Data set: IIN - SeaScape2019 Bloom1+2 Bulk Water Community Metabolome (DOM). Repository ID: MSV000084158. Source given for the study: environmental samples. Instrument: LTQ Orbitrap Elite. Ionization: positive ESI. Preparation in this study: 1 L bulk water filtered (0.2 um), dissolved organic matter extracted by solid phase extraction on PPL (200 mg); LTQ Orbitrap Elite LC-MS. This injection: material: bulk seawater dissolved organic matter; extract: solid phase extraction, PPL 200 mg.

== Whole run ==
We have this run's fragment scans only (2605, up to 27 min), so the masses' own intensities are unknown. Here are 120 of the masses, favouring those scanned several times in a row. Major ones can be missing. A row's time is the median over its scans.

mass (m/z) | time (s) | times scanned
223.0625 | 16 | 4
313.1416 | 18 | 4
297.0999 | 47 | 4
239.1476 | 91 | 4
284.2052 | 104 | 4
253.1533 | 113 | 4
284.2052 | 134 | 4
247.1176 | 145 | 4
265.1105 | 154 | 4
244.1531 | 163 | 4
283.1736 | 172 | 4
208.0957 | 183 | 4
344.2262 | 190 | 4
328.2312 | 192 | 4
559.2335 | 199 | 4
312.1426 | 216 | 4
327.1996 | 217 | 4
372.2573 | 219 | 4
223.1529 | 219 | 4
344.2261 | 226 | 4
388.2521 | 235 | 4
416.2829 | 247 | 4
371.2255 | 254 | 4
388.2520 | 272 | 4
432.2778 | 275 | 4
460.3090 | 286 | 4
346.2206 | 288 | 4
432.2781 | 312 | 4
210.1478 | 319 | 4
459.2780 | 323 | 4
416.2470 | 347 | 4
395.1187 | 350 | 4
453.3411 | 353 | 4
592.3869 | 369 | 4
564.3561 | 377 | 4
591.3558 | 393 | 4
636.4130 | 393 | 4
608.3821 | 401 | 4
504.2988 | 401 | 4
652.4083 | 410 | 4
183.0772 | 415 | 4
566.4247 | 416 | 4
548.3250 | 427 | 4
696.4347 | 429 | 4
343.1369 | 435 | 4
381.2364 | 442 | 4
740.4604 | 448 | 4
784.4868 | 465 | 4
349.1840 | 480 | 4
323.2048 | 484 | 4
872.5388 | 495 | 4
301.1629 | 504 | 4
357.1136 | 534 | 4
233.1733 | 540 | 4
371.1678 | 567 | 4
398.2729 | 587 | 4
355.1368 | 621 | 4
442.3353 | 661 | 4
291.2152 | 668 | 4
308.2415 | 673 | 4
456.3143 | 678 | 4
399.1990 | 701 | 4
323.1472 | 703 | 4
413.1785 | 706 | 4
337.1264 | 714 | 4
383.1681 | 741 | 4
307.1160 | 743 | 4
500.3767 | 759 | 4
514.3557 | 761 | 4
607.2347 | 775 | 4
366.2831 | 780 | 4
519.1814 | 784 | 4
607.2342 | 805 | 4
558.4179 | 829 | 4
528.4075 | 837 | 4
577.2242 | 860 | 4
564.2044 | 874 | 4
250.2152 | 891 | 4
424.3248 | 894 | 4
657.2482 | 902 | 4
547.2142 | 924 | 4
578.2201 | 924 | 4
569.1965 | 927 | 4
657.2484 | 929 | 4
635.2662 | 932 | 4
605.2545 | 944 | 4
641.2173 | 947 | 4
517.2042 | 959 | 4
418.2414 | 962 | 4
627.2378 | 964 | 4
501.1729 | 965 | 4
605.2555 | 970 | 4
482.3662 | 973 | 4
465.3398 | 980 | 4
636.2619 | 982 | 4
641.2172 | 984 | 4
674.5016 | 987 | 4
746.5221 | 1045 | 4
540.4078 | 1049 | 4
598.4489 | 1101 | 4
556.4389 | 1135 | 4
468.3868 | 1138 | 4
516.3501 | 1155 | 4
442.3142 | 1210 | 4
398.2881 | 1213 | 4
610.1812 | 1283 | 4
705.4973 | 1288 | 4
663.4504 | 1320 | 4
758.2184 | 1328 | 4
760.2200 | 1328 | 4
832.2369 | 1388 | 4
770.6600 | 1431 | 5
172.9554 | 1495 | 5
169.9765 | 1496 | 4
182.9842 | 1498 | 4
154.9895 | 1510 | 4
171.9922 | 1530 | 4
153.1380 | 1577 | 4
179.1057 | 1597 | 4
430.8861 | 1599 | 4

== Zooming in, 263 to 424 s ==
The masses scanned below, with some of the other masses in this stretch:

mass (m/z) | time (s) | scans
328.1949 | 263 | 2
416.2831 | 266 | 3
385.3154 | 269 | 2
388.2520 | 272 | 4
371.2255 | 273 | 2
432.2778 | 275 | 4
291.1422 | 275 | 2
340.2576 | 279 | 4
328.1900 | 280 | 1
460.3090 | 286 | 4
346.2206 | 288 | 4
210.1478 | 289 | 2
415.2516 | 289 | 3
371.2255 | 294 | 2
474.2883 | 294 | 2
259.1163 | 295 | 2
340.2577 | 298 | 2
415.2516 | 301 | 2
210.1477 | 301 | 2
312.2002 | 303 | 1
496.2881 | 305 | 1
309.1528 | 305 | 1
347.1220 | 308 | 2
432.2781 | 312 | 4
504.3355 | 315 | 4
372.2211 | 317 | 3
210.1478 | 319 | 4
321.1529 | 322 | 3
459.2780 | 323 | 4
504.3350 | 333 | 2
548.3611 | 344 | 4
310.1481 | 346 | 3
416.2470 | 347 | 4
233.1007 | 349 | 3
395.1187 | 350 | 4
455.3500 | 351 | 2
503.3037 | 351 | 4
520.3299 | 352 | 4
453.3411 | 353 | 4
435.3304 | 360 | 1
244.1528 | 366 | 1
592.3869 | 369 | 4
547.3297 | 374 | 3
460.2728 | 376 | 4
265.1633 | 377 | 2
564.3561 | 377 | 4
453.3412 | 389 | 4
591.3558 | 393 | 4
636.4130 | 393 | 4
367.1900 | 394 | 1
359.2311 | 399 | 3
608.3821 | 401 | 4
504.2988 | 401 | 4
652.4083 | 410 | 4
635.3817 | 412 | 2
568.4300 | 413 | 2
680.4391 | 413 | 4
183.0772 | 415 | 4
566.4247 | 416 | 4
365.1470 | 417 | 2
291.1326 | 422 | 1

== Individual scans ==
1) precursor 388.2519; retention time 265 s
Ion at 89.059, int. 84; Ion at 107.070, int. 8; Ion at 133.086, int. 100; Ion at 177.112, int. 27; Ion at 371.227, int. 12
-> Best structure, with high confidence: Octaethylene glycol, OCCOCCOCCOCCOCCOCCOCCOCCO (C16H34O9, [M+NH4]+). (p = 0.90).
Peak formulas, by exact mass: 89.059 C4H9O2+ | 107.070 C4H11O3+ | 133.086 C6H13O3+ | 177.112 C8H17O4+ | 371.227 C16H35O9+ (NH3 lost)
Chance of each structure for C16H34O9 [M+NH4]+: Octaethylene glycol, OCCOCCOCCOCCOCCOCCOCCOCCO, p=90% | other, p=10%

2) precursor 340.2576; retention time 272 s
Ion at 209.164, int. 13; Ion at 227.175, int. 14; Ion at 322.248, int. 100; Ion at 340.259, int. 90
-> Ion formula C18H34N3O3+; adduct and structure open. (p = 1.00).
Peak formulas, by exact mass: 209.164 C12H21N2O+ (C6H13NO2 lost) | 227.175 C12H23N2O2+ (C6H11NO lost) | 322.248 C18H32N3O2+ (H2O lost) | 340.259 C18H34N3O3+ (precursor)

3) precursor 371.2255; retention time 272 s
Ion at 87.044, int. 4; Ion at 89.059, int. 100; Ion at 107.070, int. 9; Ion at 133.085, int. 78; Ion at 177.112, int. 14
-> Appears at about the same time as scan 1, and the two masses fit one molecule, C16H34O9, as [M+NH4]+ there and [M+H]+ here. Best structure, with high confidence: Octaethylene glycol, OCCOCCOCCOCCOCCOCCOCCOCCO (C16H34O9, [M+H]+). (p = 0.92).
Peak formulas, by exact mass: 87.044 C4H7O2+ | 89.059 C4H9O2+ | 107.070 C4H11O3+ | 133.085 C6H13O3+ | 177.112 C8H17O4+ (C8H18O5 lost)
Chance of each structure for C16H34O9 [M+H]+: Octaethylene glycol, OCCOCCOCCOCCOCCOCCOCCOCCO, p=92% | other, p=8%

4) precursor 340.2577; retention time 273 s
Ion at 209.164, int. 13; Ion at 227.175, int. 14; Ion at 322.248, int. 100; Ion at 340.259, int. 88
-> Ion formula C18H34N3O3+; adduct and structure open. (p = 1.00).
Peak formulas, by exact mass: 209.164 C12H21N2O+ (C6H13NO2 lost) | 227.175 C12H23N2O2+ (C6H11NO lost) | 322.248 C18H32N3O2+ (H2O lost) | 340.259 C18H34N3O3+ (precursor)

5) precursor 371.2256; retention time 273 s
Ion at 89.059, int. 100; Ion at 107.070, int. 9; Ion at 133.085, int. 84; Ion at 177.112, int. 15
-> Elutes with scan 1, and the two masses fit one molecule, C16H34O9, as [M+NH4]+ there and [M+H]+ here. So this ion is probably C16H35O9+.
Peak formulas, by exact mass: 89.059 C4H9O2+ | 107.070 C4H11O3+ | 133.085 C6H13O3+ | 177.112 C8H17O4+ (C8H18O5 lost)

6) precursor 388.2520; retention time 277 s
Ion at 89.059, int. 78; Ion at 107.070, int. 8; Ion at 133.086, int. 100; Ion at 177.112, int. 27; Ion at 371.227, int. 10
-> Best structure, with high confidence: Octaethylene glycol, OCCOCCOCCOCCOCCOCCOCCOCCO (C16H34O9, [M+NH4]+). (p = 0.90).
Peak formulas, by exact mass: 89.059 C4H9O2+ | 107.070 C4H11O3+ | 133.086 C6H13O3+ | 177.112 C8H17O4+ | 371.227 C16H35O9+ (NH3 lost)
Chance of each structure for C16H34O9 [M+NH4]+: Octaethylene glycol, OCCOCCOCCOCCOCCOCCOCCOCCO, p=90% | other, p=10%

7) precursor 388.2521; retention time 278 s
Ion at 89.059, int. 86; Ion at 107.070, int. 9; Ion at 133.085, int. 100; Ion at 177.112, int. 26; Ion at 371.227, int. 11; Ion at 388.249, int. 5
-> Best structure, with high confidence: Octaethylene glycol, OCCOCCOCCOCCOCCOCCOCCOCCO (C16H34O9, [M+NH4]+). (p = 0.90).
Peak formulas, by exact mass: 89.059 C4H9O2+ | 107.070 C4H11O3+ | 133.085 C6H13O3+ | 177.112 C8H17O4+ | 371.227 C16H35O9+ (NH3 lost) | 388.249 C16H38NO9+ (precursor)
Chance of each structure for C16H34O9 [M+NH4]+: Octaethylene glycol, OCCOCCOCCOCCOCCOCCOCCOCCO, p=90% | other, p=10%

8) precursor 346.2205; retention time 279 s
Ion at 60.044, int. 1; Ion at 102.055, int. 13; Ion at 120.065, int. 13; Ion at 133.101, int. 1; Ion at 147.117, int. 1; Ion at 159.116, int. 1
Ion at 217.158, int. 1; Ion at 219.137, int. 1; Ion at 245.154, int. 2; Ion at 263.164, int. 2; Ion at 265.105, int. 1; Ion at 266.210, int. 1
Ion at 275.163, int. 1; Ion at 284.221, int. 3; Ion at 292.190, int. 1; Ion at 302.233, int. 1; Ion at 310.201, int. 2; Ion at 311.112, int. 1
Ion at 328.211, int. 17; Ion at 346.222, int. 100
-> C17H32NO6+; most likely C17H31NO6 as [M+H]+. No structure assigned. (p = 0.79).
Peak formulas, by exact mass: 60.044 C2H6NO+ | 102.055 C4H8NO2+ | 120.065 C4H10NO3+ | 133.101 C10H13+ | 147.117 C11H15+ | 159.116 C12H15+ | 217.158 C15H21O+ | 219.137 C14H19O2+ | 245.154 C16H21O2+ | 263.164 C16H23O3+ | 266.210 C16H28NO2+ (CH4O4 lost) | 275.163 C17H23O3+ | 284.221 C16H30NO3+ (CH2O3 lost) | 292.190 C17H26NO3+ (3 H2O lost) | 310.201 C17H28NO4+ (2 H2O lost) | 328.211 C17H30NO5+ (H2O lost) | 346.222 C17H32NO6+ (precursor)

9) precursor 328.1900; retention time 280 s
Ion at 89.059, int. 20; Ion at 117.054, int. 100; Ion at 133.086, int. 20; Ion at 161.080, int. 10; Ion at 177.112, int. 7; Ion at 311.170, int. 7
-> Best ion formula, uncertain: C20H26NO3+. (p = 0.59).
Peak formulas, by exact mass: 117.054 C5H9O3+

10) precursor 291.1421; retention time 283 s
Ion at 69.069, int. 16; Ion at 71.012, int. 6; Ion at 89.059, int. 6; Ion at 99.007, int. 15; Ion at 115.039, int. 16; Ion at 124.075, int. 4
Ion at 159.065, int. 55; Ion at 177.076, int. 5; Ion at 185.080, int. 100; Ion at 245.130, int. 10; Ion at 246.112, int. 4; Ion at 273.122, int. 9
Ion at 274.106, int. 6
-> Best ion formula, uncertain: C13H23O7+. (p = 0.65).
Peak formulas, by exact mass: 69.069 C5H9+ | 71.012 C3H3O2+ | 89.059 C4H9O2+ | 99.007 C4H3O3+ (C9H20O4 lost) | 115.039 C5H7O3+ (C8H16O4 lost) | 159.065 C7H11O4+ (C6H12O3 lost) | 177.076 C7H13O5+ (C6H10O2 lost) | 185.080 C9H13O4+ (C4H10O3 lost)
Chance of each structure for C13H22O7 [M+H]+: 15-ethyl-1,4,7,10,13-pentaoxacyclohexadecane-14,16-dione, CCC1C(=O)OCCOCCOCCOCCOC1=O, p=34% | other, p=66%

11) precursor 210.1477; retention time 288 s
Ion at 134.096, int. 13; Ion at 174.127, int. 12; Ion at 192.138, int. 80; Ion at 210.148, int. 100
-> Likely 1-[N-(2-hydroxypropyl)anilino]propan-2-ol, CC(O)CN(CC(C)O)c1ccccc1 (C12H19NO2, [M+H]+). (p = 0.71).
Peak formulas, by exact mass: 134.096 C9H12N+ (C3H8O2 lost) | 174.127 C12H16N+ (2 H2O lost) | 192.138 C12H18NO+ (H2O lost) | 210.148 C12H20NO2+ (precursor)
Chance of each structure for C12H19NO2 [M+H]+: 1-[N-(2-hydroxypropyl)anilino]propan-2-ol, CC(O)CN(CC(C)O)c1ccccc1, p=71% | 1-[2-(2-hydroxypropylamino)phenyl]propan-2-ol, CC(O)CNc1ccccc1CC(C)O, p=4% | other, p=25%

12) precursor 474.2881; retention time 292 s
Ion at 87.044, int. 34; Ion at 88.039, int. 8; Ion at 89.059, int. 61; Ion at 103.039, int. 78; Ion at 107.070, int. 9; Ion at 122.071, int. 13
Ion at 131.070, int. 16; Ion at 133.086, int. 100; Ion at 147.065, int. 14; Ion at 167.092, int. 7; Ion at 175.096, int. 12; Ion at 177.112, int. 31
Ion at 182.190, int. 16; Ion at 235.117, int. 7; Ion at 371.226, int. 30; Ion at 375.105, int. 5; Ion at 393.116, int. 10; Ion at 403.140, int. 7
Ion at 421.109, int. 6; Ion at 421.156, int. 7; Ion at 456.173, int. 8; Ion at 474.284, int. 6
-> C20H44NO11+; most likely C20H40O11 as [M+NH4]+. No structure assigned. (p = 0.94).
Peak formulas, by exact mass: 87.044 C4H7O2+ | 89.059 C4H9O2+ | 103.039 C4H7O3+ | 107.070 C4H11O3+ | 131.070 C6H11O3+ | 133.086 C6H13O3+ | 147.065 C6H11O4+ | 167.092 C6H15O5+ | 175.096 C8H15O4+ | 177.112 C8H17O4+ | 182.190 C12H24N+ | 235.117 C10H19O6+ | 371.226 C16H35O9+ (C4H9NO2 lost)
Chance of each structure for C20H40O11 [M+NH4]+: CCOC(=O)COCCOCCOCCOCCOCCOCCOCCOCCO (in silico), p=19% | other, p=81%

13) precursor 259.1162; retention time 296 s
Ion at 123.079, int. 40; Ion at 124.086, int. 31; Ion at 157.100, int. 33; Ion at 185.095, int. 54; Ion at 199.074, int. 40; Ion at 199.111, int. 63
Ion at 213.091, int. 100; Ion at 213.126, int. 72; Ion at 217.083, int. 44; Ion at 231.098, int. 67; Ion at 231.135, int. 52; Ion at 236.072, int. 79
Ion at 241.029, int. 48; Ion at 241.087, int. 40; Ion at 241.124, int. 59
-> Best ion formula, uncertain: C12H19O6+. This ion alone may not settle the call.

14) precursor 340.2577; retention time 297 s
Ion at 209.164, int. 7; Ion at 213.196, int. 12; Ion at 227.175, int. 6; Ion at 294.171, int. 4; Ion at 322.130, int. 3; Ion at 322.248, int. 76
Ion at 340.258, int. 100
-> C18H34N3O3+; most likely C18H33N3O3 as [M+H]+. No structure assigned. (p = 0.94).
Peak formulas, by exact mass: 209.164 C12H21N2O+ (C6H13NO2 lost) | 213.196 C12H25N2O+ (C6H9NO2 lost) | 227.175 C12H23N2O2+ (C6H11NO lost) | 322.248 C18H32N3O2+ (H2O lost) | 340.258 C18H34N3O3+ (precursor)
Chance of each structure for C18H33N3O3 [M+H]+: O=C1CCCCCNC(=O)CCCCC(=O)NCCCCCCN1 (in silico), p=18% | O=C1CCCCCNC(=O)CCCCCNC(=O)CCCCCN1, p=16% | other, p=66%

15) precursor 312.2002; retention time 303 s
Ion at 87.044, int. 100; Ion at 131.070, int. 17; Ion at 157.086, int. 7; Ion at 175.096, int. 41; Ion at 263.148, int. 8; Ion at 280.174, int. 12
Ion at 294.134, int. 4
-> C13H30NO7+; most likely C13H26O7 as [M+NH4]+. No structure assigned. (p = 0.99). Class: Organooxygen compounds.
Peak formulas, by exact mass: 87.044 C4H7O2+ | 131.070 C6H11O3+ | 157.086 C8H13O3+ | 263.148 C12H23O6+ | 280.174 C12H26NO6+ (CH4O lost)
Chance of each structure for C13H26O7 [M+NH4]+: COCCOCCOCCOCCOCCOC(C)=O, p=18% | 2-methoxy-1,4,7,10,13,16-hexaoxacyclooctadecane, COC1COCCOCCOCCOCCOCCO1, p=7% | COCCOCCOCCOCCOCCOCC=O, p=3% | other, p=72%

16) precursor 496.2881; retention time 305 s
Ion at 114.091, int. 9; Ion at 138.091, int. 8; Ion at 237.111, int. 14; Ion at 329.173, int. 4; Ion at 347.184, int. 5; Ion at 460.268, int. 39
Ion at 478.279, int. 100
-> Ion formula C26H42NO8+; adduct and structure open. (p = 0.99).
Peak formulas, by exact mass: 114.091 C6H12NO+ | 138.091 C8H12NO+ | 237.111 C13H17O4+ | 347.184 C20H27O5+ (C6H15NO3 lost) | 460.268 C26H38NO6+ (2 H2O lost) | 478.279 C26H40NO7+ (H2O lost)

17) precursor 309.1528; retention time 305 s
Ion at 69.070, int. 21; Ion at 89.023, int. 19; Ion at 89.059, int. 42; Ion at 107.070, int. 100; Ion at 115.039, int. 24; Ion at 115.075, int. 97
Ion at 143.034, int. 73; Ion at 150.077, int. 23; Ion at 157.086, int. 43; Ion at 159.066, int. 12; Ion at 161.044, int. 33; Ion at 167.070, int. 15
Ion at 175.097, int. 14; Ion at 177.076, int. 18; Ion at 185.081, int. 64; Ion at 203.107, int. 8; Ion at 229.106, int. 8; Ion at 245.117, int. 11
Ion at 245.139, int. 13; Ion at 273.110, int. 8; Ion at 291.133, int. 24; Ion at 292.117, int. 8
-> C13H25O8+; most likely C13H24O8 as [M+H]+. No structure assigned. (p = 0.79).
Peak formulas, by exact mass: 69.070 C5H9+ | 89.023 C3H5O3+ | 89.059 C4H9O2+ | 107.070 C4H11O3+ | 115.039 C5H7O3+ (C8H18O5 lost) | 115.075 C6H11O2+ (C7H14O6 lost) | 143.034 C6H7O4+ | 157.086 C8H13O3+ (C5H12O5 lost) | 159.066 C7H11O4+ (C6H14O4 lost) | 161.044 C6H9O5+ (C7H16O3 lost) | 167.070 C9H11O3+ | 177.076 C7H13O5+ (C6H12O3 lost) | 229.106 C11H17O5+

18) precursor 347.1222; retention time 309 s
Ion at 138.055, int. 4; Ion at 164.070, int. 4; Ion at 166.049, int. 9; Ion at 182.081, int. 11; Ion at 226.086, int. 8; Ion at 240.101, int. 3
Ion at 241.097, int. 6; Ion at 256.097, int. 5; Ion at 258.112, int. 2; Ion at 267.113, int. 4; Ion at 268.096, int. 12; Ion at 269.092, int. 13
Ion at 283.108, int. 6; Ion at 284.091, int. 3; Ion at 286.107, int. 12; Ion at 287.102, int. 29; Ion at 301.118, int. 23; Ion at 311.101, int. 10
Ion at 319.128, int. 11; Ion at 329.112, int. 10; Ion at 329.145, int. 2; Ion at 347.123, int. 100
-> C17H19N2O6+; most likely C17H18N2O6 as [M+H]+. No structure assigned. (p = 0.80).
Peak formulas, by exact mass: 138.055 C7H8NO2+ | 164.070 C9H10NO2+ (C8H9NO4 lost) | 166.049 C8H8NO3+ (C9H11NO3 lost) | 182.081 C9H12NO3+ (C8H7NO3 lost) | 226.086 C14H12NO2+ (C3H7NO4 lost) | 240.101 C15H14NO2+ (C2H5NO4 lost) | 256.097 C15H14NO3+ (C2H5NO3 lost) | 258.112 C15H16NO3+ (C2H3NO3 lost) | 267.113 C16H15N2O2+ (CH4O4 lost) | 268.096 C16H14NO3+ (CH5NO3 lost) | 269.092 C15H13N2O3+ (C2H6O3 lost) | 283.108 C16H15N2O3+ (CH2O2 + H2O lost) | 284.091 C16H14NO4+ (CH5NO2 lost) | 286.107 C16H16NO4+ (CH3NO2 lost) | 287.102 C15H15N2O4+ (C2H4O2 lost) | 301.118 C16H17N2O4+ (CH2O2 lost) | 311.101 C17H15N2O4+ (2 H2O lost) | 319.128 C16H19N2O5+ (CO lost) | 329.112 C17H17N2O5+ (H2O lost) | 347.123 C17H19N2O6+ (precursor)

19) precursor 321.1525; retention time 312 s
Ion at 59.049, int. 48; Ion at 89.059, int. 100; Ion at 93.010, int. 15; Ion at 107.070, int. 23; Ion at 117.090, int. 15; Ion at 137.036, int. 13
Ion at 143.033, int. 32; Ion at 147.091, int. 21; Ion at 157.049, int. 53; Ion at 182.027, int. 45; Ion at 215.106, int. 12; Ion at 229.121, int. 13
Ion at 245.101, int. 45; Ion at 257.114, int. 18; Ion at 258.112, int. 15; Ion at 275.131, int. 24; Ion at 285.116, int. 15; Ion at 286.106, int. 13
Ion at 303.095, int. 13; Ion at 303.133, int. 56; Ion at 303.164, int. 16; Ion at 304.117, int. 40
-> C14H25O8+; most likely C14H24O8 as [M+H]+. No structure assigned.

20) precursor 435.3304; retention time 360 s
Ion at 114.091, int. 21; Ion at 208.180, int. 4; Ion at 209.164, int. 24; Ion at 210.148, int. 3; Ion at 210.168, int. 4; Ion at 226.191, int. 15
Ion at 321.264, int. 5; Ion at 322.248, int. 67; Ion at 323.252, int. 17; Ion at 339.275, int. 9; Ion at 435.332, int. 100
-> Best ion formula, uncertain: C24H43N4O3+. (p = 0.57).
Peak formulas, by exact mass: 114.091 C6H12NO+ | 208.180 C12H22N3+ | 209.164 C12H21N2O+ | 210.148 C12H20NO2+ | 226.191 C12H24N3O+ | 321.264 C18H33N4O+ (C6H10O2 lost) | 322.248 C18H32N3O2+ (C6H11NO lost) | 339.275 C18H35N4O2+ (C6H8O lost) | 435.332 C24H43N4O3+ (precursor)

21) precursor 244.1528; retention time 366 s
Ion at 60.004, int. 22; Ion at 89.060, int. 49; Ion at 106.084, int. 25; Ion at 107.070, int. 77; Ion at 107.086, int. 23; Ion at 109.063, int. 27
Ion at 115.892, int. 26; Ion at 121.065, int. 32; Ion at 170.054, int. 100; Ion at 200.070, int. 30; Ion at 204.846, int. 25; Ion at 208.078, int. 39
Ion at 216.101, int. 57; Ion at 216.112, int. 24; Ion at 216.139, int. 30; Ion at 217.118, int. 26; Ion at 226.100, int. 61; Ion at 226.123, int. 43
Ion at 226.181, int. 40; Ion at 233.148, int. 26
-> Ion formula C12H22NO4+; adduct and structure open. A better scan would help confirm this.

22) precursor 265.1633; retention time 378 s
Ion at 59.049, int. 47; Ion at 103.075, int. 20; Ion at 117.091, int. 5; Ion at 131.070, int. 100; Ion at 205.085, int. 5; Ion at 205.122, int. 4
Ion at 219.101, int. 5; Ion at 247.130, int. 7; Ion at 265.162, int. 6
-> C12H25O6+; most likely C12H24O6 as [M+H]+. No structure assigned. (p = 0.70).
Peak formulas, by exact mass: 59.049 C3H7O+ | 103.075 C5H11O2+ (C7H14O4 lost) | 117.091 C6H13O2+ (C6H12O4 lost) | 131.070 C6H11O3+ (C6H14O3 lost) | 265.162 C12H25O6+ (precursor)
Chance of each structure for C12H24O6 [M+H]+: 18-Crown-6, C1COCCOCCOCCOCCOCCO1, p=19% | other, p=81%

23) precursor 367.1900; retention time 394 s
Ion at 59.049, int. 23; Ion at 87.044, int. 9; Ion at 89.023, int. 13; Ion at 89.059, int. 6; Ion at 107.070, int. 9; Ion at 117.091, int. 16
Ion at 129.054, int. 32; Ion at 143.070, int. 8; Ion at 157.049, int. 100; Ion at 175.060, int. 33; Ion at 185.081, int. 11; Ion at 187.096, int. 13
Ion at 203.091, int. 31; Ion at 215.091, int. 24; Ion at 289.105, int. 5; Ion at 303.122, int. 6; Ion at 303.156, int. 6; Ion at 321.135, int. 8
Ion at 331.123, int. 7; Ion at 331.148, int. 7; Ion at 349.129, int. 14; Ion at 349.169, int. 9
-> Fragments with one fitting formula: 157.049 C7H9O4+, 143.070 C7H11O3+, 129.054 C6H9O3+, 117.091 C6H13O2+, 107.070 C4H11O3+, 89.059 C4H9O2+, 89.023 C3H5O3+, 87.044 C4H7O2+, 59.049 C3H7O+. No formula scored well. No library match.

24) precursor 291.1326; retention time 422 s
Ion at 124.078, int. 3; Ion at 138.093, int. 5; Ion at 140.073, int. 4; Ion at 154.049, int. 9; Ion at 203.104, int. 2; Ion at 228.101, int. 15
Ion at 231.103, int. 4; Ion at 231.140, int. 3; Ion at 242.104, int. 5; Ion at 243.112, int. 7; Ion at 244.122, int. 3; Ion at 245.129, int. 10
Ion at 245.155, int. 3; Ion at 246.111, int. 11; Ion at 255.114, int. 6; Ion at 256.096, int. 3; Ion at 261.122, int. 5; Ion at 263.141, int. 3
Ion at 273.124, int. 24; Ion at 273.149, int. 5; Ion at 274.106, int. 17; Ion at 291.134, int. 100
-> Best ion formula, uncertain: C15H19N2O4+. This spectrum alone may not be enough to confirm it.

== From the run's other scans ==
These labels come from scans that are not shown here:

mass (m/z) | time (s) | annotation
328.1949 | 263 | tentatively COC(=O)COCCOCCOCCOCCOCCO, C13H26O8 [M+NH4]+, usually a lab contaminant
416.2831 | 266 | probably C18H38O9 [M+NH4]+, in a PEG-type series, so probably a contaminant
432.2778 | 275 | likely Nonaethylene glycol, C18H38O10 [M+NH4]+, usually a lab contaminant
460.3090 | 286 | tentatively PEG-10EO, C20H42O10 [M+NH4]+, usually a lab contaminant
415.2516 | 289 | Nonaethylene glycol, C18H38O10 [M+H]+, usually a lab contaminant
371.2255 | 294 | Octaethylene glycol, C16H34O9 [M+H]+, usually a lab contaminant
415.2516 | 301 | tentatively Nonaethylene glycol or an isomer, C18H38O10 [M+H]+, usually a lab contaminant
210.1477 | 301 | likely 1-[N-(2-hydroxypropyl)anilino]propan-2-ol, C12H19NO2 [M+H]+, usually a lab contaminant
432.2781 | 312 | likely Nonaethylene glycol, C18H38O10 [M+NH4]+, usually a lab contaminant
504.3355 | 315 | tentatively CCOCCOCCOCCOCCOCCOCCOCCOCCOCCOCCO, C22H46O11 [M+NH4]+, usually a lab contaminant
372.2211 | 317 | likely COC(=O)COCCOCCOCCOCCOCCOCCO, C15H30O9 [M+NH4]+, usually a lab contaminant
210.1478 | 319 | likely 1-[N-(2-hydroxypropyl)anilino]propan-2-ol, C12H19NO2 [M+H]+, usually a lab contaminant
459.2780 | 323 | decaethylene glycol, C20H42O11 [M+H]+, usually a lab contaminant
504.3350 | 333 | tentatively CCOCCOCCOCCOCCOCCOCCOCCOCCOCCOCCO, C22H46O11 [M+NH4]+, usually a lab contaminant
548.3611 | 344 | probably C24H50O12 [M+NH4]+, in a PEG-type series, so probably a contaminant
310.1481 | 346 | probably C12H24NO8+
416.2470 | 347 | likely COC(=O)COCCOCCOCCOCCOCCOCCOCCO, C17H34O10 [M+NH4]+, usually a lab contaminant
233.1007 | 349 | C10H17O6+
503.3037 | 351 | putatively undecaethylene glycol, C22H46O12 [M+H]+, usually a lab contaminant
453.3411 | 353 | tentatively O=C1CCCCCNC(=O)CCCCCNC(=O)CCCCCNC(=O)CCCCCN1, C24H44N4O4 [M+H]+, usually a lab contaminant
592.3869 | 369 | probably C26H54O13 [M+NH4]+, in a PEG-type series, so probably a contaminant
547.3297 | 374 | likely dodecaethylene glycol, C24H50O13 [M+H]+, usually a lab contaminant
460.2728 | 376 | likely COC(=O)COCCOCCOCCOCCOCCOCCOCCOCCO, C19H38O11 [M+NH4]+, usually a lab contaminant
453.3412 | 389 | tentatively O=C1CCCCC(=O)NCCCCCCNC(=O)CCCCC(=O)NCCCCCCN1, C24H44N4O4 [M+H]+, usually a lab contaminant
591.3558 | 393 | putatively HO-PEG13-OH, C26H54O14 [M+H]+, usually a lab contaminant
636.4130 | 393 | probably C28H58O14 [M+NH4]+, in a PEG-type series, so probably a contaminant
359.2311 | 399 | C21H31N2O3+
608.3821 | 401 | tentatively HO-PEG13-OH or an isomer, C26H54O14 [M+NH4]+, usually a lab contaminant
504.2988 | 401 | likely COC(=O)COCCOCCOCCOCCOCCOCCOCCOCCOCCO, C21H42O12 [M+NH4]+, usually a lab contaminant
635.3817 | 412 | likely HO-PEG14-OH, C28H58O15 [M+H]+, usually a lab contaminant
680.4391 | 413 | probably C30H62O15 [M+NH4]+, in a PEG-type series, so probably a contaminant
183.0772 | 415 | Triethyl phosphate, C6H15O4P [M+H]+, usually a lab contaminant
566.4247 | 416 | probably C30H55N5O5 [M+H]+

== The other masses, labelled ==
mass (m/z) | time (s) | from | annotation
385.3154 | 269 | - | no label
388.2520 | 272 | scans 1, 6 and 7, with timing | probably [M+NH4]+ of the molecule that gives 371.2255 (Octaethylene glycol), usually a lab contaminant
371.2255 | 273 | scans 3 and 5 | Octaethylene glycol, C16H34O9 [M+H]+, usually a lab contaminant
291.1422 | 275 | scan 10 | tentatively C13H23O7+
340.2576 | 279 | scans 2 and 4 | C18H34N3O3+
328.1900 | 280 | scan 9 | tentatively C20H26NO3+
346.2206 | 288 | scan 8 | probably C17H31NO6 [M+H]+
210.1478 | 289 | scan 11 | likely 1-[N-(2-hydroxypropyl)anilino]propan-2-ol, C12H19NO2 [M+H]+, usually a lab contaminant
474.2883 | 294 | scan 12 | probably C20H40O11 [M+NH4]+
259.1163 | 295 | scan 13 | tentatively C12H19O6+
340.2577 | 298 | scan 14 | probably C18H33N3O3 [M+H]+
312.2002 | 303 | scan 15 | probably C13H26O7 [M+NH4]+
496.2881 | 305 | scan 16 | C26H42NO8+
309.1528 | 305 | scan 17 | probably C13H24O8 [M+H]+
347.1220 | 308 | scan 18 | probably C17H18N2O6 [M+H]+
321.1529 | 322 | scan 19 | probably C14H24O8 [M+H]+
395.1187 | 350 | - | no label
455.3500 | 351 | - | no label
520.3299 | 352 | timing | probably [M+NH4]+ of the molecule that gives 503.3037 (putatively undecaethylene glycol), usually a lab contaminant
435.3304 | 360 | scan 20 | tentatively C24H43N4O3+
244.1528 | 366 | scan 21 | probably C12H22NO4+
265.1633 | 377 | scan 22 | probably C12H24O6 [M+H]+
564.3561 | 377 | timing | probably [M+NH4]+ of the molecule that gives 547.3297 (likely dodecaethylene glycol), usually a lab contaminant
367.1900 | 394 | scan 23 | no label
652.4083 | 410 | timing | probably [M+NH4]+ of the molecule that gives 635.3817 (likely HO-PEG14-OH), usually a lab contaminant
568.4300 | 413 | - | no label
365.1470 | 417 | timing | probably [2M+H]+ of the molecule that gives 183.0772 (Triethyl phosphate), usually a lab contaminant
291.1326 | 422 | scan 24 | tentatively C15H19N2O4+

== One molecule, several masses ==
- At 273 s, 2 masses probably come from one molecule, Octaethylene glycol (C16H34O9), usually a lab contaminant: 371.2255 [M+H]+ and 388.2520 [M+NH4]+.
- At 351 s, 2 masses probably come from one molecule, putatively undecaethylene glycol (C22H46O12), usually a lab contaminant: 503.3037 [M+H]+ and 520.3299 [M+NH4]+.
- At 374 s, 2 masses probably come from one molecule, likely dodecaethylene glycol (C24H50O13), usually a lab contaminant: 547.3297 [M+H]+ and 564.3561 [M+NH4]+.
- At 412 s, 2 masses probably come from one molecule, likely HO-PEG14-OH (C28H58O15), usually a lab contaminant: 635.3817 [M+H]+ and 652.4083 [M+NH4]+.
- At 415 s, 2 masses probably come from one molecule, Triethyl phosphate (C6H15O4P), usually a lab contaminant: 183.0772 [M+H]+ and 365.1470 [2M+H]+.